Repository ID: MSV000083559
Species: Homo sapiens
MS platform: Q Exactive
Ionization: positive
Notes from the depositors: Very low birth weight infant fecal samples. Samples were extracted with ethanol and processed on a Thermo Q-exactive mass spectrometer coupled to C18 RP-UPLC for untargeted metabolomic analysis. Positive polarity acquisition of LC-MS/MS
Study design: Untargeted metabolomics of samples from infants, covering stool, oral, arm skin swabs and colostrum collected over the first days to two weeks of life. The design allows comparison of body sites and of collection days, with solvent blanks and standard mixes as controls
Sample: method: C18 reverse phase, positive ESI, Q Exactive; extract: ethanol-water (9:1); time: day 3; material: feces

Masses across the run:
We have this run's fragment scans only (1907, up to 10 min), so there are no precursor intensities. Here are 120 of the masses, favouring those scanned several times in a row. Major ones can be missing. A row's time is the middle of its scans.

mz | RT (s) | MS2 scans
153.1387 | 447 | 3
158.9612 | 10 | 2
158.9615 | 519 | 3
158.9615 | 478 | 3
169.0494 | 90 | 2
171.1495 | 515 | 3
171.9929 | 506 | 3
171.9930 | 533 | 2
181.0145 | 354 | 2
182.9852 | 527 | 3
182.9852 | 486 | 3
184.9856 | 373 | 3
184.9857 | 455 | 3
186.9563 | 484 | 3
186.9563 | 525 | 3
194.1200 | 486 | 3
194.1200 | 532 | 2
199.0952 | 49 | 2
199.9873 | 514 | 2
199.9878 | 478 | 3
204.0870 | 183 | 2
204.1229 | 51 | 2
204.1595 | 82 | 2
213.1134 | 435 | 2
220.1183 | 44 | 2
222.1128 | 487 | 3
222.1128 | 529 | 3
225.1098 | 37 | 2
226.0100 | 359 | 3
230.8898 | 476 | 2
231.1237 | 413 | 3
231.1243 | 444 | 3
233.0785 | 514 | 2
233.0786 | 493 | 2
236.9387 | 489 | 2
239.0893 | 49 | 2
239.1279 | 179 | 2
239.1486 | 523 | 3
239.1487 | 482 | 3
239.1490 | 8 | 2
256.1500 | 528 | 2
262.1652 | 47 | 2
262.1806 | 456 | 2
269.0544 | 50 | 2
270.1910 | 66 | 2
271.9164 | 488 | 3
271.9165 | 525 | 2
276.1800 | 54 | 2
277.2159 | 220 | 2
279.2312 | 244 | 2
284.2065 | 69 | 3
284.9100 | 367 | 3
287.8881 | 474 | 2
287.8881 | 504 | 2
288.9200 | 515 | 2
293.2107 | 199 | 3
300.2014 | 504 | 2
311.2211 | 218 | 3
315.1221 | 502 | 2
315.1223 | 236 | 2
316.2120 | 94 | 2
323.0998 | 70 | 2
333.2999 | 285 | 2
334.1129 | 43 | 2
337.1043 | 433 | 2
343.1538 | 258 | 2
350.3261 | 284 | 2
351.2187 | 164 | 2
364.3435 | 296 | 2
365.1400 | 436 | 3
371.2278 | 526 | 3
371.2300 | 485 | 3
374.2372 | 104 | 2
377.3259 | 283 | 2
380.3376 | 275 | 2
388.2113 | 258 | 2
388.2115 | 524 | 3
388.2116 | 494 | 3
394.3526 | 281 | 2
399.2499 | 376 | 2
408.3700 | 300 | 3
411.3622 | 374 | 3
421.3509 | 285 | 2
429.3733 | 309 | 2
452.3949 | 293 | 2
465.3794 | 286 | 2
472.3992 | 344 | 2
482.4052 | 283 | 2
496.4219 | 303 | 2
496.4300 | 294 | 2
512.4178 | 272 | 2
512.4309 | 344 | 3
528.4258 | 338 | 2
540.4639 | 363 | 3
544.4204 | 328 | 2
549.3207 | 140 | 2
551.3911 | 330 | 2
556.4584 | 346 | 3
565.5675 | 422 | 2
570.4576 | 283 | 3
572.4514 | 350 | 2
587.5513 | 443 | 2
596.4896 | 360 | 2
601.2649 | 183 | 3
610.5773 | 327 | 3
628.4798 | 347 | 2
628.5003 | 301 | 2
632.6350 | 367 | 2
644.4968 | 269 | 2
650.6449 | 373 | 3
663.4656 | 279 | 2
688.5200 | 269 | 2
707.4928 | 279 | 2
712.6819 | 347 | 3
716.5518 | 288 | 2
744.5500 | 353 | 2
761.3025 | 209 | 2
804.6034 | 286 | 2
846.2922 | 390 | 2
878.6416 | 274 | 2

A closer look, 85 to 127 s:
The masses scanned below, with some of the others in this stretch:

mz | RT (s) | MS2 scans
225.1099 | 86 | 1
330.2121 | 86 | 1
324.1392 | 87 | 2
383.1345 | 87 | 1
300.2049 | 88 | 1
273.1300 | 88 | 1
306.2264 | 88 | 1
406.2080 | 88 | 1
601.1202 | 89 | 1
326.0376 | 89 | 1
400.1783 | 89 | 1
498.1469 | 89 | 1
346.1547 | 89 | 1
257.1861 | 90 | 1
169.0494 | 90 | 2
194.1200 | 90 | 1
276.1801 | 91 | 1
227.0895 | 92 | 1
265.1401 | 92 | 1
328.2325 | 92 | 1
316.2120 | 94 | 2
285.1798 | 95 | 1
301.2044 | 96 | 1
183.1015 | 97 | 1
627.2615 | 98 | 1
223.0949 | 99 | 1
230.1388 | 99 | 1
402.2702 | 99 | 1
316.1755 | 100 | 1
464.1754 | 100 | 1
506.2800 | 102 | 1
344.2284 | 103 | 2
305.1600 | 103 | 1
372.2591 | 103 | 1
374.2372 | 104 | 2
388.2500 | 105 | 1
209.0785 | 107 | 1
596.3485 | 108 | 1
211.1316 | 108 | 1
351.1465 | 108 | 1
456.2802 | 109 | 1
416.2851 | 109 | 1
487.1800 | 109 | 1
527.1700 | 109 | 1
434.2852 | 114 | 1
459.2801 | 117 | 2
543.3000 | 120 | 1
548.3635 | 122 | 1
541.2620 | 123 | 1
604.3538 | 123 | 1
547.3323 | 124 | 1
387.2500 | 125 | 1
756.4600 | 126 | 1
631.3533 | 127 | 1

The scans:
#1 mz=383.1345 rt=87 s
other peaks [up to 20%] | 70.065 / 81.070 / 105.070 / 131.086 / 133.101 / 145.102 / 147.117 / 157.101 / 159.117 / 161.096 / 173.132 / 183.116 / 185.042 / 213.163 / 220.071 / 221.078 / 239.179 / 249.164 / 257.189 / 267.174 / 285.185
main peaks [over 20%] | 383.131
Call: Low-mass fragments fit 157.101 C12H13+, 147.117 C11H15+, 145.102 C11H13+, 133.101 C10H13+, 81.070 C6H9+.

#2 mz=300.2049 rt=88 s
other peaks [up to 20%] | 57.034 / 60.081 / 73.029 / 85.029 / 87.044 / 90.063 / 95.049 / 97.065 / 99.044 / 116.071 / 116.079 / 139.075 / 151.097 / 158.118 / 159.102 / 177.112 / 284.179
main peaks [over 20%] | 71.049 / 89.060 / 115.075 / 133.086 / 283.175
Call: Low-mass fragments fit 89.060 C4H9O2+, 87.044 C4H7O2+, 85.029 C4H5O2+, 73.029 C3H5O2+, 57.034 C3H5O+. Often a marker: 89.060 (polyethylene glycol unit); isomers are possible.

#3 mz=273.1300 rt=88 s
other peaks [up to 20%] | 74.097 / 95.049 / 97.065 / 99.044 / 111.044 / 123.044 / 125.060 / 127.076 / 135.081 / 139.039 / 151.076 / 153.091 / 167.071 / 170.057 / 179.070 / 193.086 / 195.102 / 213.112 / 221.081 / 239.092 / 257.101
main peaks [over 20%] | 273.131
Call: Ion formula probably C11H22NaO6+. Another ion of the same compound would help confirm this. Estimated probability 0.80.

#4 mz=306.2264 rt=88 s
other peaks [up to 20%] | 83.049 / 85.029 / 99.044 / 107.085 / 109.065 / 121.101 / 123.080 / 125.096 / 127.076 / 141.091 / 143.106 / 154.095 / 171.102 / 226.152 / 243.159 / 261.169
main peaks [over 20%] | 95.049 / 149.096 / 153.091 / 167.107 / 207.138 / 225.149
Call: Fragments: 225.149 C13H21O3+, 153.091 C9H13O2+, 95.049 C6H7O+. Ion formula probably C15H32NO5+. Estimated probability 0.69.

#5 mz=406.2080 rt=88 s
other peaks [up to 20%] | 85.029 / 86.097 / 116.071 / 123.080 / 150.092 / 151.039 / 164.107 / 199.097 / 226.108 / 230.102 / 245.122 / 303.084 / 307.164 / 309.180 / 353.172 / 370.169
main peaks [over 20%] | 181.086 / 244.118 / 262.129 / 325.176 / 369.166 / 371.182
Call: Ion formula probably C18H32NO9+. The call may need more than this one scan. Estimated probability 0.62.

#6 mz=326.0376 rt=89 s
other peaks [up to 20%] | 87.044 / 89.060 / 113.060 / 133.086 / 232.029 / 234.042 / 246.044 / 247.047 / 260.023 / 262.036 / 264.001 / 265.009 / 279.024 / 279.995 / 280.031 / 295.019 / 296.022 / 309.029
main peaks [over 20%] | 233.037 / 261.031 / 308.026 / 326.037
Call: Peaks explained: 308.026 C11H10N5O2S2+, 260.023 C10H6N5O2S+, 246.044 C10H8N5OS+, 232.029 C9H6N5OS+. [M+H]+ of C11H11N5O3S2, probably Urothion, CSc1c(C(O)CO)sc2nc3nc(N)[nH]c(=O)c3nc12. Estimated probability 0.76. Likely class: Pteridines and derivatives.
Possible structures for C11H11N5O3S2 [M+H]+ (probability):
  0.76 Urothion, CSc1c(C(O)CO)sc2nc3nc(N)[nH]c(=O)c3nc12
  0.24 not listed

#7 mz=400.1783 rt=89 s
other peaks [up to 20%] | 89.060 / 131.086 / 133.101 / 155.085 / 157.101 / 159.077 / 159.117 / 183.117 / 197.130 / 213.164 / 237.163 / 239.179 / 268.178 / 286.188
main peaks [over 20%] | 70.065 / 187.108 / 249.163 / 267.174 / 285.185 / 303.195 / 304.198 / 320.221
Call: Ion formula probably C15H30NO11+. A better scan would help confirm this. Some main peaks are unassigned, so the spectrum may be mixed.

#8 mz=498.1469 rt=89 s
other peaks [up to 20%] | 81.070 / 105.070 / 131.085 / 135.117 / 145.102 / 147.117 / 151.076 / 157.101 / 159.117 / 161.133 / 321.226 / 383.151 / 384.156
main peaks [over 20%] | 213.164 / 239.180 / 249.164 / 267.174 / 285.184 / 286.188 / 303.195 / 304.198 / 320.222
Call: Low-mass fragments fit 157.101 C12H13+, 147.117 C11H15+, 135.117 C10H15+, 131.085 C10H11+, 81.070 C6H9+.

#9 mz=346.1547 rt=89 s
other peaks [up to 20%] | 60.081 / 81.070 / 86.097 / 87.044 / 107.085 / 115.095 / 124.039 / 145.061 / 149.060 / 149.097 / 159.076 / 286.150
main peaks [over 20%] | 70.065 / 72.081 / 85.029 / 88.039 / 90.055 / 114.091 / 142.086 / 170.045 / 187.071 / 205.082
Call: Low-mass fragments fit 90.055 C3H8NO2+, 88.039 C3H6NO2+, 85.029 C4H5O2+, 72.081 C4H10N+, 70.065 C4H8N+. Often a marker: 85.029 (the acylcarnitine marker), 70.065 (proline immonium); isomers are possible.

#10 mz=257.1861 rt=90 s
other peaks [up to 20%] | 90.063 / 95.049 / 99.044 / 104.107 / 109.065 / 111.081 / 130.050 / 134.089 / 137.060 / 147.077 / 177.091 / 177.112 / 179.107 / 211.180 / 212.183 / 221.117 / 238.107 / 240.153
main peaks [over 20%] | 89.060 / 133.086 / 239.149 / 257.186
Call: Likely formula C13H24N2O3 ([M+H]+, ion C13H25N2O3+). Estimated probability 0.80.
Possible structures for C13H24N2O3 [M+H]+ (probability):
  0.11 2-amino-6-(cyclohexanecarbonylamino)hexanoic acid, NC(CCCCNC(=O)C1CCCCC1)C(=O)O
  0.03 CCCCCC=CCNC(CCC(N)=O)C(=O)O
  0.86 not listed

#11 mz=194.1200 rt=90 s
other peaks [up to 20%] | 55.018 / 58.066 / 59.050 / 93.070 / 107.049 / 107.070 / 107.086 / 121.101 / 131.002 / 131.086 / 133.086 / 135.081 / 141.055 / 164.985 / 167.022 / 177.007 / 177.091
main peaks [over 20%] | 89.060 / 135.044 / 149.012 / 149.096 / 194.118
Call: Assigned ions: 149.096 C10H13O+, 135.044 C8H7O2+. Likely formula C11H15NO2 ([M+H]+, ion C11H16NO2+). Estimated probability 0.81.

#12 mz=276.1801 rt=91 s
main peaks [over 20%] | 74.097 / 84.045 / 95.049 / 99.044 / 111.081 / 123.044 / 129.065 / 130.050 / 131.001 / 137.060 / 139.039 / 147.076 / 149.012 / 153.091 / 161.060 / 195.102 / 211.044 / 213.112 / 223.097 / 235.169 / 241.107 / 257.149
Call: Composition C13H26NO5+; not identified further. A better scan would help confirm this. Estimated probability 0.97.

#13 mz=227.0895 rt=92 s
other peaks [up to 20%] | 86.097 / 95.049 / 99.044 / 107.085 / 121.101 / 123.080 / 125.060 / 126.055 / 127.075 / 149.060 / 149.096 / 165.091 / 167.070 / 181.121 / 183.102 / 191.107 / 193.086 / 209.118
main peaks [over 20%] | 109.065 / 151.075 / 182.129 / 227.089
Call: Low-mass fragments fit 107.085 C8H11+.

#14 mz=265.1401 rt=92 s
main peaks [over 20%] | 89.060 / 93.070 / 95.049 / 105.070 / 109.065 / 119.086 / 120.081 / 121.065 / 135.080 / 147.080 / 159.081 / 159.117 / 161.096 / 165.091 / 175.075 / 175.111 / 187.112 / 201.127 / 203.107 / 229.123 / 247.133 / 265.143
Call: Low-mass fragments fit 93.070 C7H9+, 89.060 C4H9O2+. Often a marker: 89.060 (polyethylene glycol unit); isomers are possible.

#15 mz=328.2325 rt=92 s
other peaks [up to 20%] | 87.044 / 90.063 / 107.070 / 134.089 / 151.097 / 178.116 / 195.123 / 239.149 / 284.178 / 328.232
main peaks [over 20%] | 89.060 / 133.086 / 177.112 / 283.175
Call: Peaks explained: 283.175 C12H27O7+, 195.123 C8H19O5+, 177.112 C8H17O4+, 133.086 C6H13O3+, 89.060 C4H9O2+. [M+NH4]+ of C14H30O7; best candidate, uncertain: CCOCCOCCOCCOCCOCCOCCO. Estimated probability 0.63.
Possible structures for C14H30O7 [M+NH4]+ (probability):
  0.63 CCOCCOCCOCCOCCOCCOCCO
  0.37 not listed

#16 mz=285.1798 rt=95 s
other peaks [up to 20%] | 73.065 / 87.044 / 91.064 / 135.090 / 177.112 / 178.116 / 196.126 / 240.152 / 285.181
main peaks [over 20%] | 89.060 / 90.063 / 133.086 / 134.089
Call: Ion formula probably C12H27O7+. The selected precursor is its M+2 isotope peak. Estimated probability 0.54.

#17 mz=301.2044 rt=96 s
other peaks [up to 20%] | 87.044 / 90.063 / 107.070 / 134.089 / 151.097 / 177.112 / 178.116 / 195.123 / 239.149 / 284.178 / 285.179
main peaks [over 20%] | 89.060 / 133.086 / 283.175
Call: [M+NH4]+ of C12H26O7; best candidate, uncertain: Hexaethylene glycol, OCCOCCOCCOCCOCCOCCO. The selected precursor is its M+1 isotope peak. Estimated probability 0.64.

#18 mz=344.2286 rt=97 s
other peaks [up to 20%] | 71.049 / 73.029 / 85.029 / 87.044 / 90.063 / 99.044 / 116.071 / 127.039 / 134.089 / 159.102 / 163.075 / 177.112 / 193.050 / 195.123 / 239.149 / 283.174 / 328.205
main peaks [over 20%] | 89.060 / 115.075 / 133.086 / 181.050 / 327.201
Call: Fragment formulas: 327.201 C14H31O8+, 133.086 C6H13O3+, 115.075 C6H11O2+, 89.060 C4H9O2+. [M+NH4]+ of C14H30O8; best candidate, uncertain: heptaethylene glycol, OCCOCCOCCOCCOCCOCCOCCO. Estimated probability 0.61. Likely class: Organooxygen compounds.
Possible structures for C14H30O8 [M+NH4]+ (probability):
  0.61 heptaethylene glycol, OCCOCCOCCOCCOCCOCCOCCO
  0.39 not listed

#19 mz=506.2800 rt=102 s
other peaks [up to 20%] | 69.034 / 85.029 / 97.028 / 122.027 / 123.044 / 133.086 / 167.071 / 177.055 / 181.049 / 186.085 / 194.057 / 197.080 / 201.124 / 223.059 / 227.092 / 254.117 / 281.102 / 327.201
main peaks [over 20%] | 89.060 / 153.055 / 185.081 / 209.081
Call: Likely formula C20H40O13 ([M+NH4]+, ion C20H44NO13+). A better scan would help confirm this. Estimated probability 0.85.
Possible structures for C20H40O13 [M+NH4]+ (probability):
  0.16 OCCOCCOCCOCCOCCOCCOCCOC1OC(CO)C(O)C(O)C1O (in silico)
  0.84 not listed

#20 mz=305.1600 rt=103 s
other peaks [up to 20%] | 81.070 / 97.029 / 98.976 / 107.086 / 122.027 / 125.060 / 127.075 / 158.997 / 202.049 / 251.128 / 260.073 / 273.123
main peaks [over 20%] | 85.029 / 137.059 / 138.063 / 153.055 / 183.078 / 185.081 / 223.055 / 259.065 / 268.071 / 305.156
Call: Precursor loses 3 H2O to 251.128. Low-mass fragments fit 107.086 C8H11+, 85.029 C4H5O2+, 81.070 C6H9+.

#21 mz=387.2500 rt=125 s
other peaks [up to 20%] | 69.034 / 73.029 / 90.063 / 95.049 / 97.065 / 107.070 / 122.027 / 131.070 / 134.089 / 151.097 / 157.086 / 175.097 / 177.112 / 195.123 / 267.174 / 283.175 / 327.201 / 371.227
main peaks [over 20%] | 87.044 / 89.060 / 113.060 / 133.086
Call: Tentative formulas, best first: C19H35N2O6+, score 0.12. Low-mass fragments fit 89.060 C4H9O2+, 87.044 C4H7O2+, 73.029 C3H5O2+. Often a marker: 89.060 (polyethylene glycol unit); isomers are possible.

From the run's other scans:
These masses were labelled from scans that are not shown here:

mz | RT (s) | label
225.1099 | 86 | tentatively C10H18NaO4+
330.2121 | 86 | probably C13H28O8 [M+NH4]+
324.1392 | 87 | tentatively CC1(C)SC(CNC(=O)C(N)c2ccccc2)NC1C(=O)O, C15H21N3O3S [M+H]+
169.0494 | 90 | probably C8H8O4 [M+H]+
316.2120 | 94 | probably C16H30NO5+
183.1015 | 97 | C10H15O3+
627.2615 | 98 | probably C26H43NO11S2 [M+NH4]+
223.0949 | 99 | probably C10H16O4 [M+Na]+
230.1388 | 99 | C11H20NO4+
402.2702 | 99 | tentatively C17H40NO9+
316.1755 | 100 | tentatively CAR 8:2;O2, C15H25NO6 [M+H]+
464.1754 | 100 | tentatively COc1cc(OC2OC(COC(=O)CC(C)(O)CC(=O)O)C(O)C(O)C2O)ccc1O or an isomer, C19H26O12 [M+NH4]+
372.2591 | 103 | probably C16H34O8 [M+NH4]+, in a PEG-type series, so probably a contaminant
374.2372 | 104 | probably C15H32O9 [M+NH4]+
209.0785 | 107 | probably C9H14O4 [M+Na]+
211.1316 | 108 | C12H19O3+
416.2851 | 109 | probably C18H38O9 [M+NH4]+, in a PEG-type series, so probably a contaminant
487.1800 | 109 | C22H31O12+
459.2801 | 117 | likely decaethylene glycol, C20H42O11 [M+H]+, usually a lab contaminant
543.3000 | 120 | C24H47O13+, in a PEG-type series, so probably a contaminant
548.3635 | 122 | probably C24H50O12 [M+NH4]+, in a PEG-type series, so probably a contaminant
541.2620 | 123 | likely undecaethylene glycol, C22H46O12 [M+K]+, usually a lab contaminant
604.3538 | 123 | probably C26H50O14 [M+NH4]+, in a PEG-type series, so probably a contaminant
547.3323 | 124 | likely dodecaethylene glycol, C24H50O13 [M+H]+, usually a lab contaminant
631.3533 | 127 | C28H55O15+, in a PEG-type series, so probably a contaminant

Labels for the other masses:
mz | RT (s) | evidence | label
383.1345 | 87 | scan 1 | unassigned
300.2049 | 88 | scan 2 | unassigned
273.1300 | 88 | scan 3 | tentatively C11H22NaO6+
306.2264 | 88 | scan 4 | tentatively C15H32NO5+
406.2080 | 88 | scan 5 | tentatively C18H32NO9+
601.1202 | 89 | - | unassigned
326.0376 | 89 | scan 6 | likely Urothion, C11H11N5O3S2 [M+H]+
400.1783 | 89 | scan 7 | tentatively C15H30NO11+ (the spectrum may be mixed)
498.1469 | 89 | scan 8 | unassigned
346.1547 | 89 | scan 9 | unassigned
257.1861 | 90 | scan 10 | probably C13H24N2O3 [M+H]+
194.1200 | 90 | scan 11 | probably C11H15NO2 [M+H]+
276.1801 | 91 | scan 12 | probably C13H26NO5+
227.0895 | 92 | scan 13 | unassigned
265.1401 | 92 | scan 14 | unassigned
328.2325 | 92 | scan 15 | tentatively CCOCCOCCOCCOCCOCCOCCO, C14H30O7 [M+NH4]+, usually a lab contaminant
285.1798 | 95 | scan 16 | perhaps an isotope peak of C12H27O7+
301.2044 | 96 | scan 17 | perhaps an isotope peak of C12H30NO7+
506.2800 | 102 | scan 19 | probably C20H40O13 [M+NH4]+
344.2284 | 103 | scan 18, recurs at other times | tentatively heptaethylene glycol, C14H30O8 [M+NH4]+, usually a lab contaminant (perhaps background, or a peak's tail)
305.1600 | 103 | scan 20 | unassigned
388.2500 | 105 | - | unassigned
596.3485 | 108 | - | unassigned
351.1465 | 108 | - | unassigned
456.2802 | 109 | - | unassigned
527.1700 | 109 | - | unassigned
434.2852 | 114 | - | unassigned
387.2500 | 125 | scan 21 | unassigned
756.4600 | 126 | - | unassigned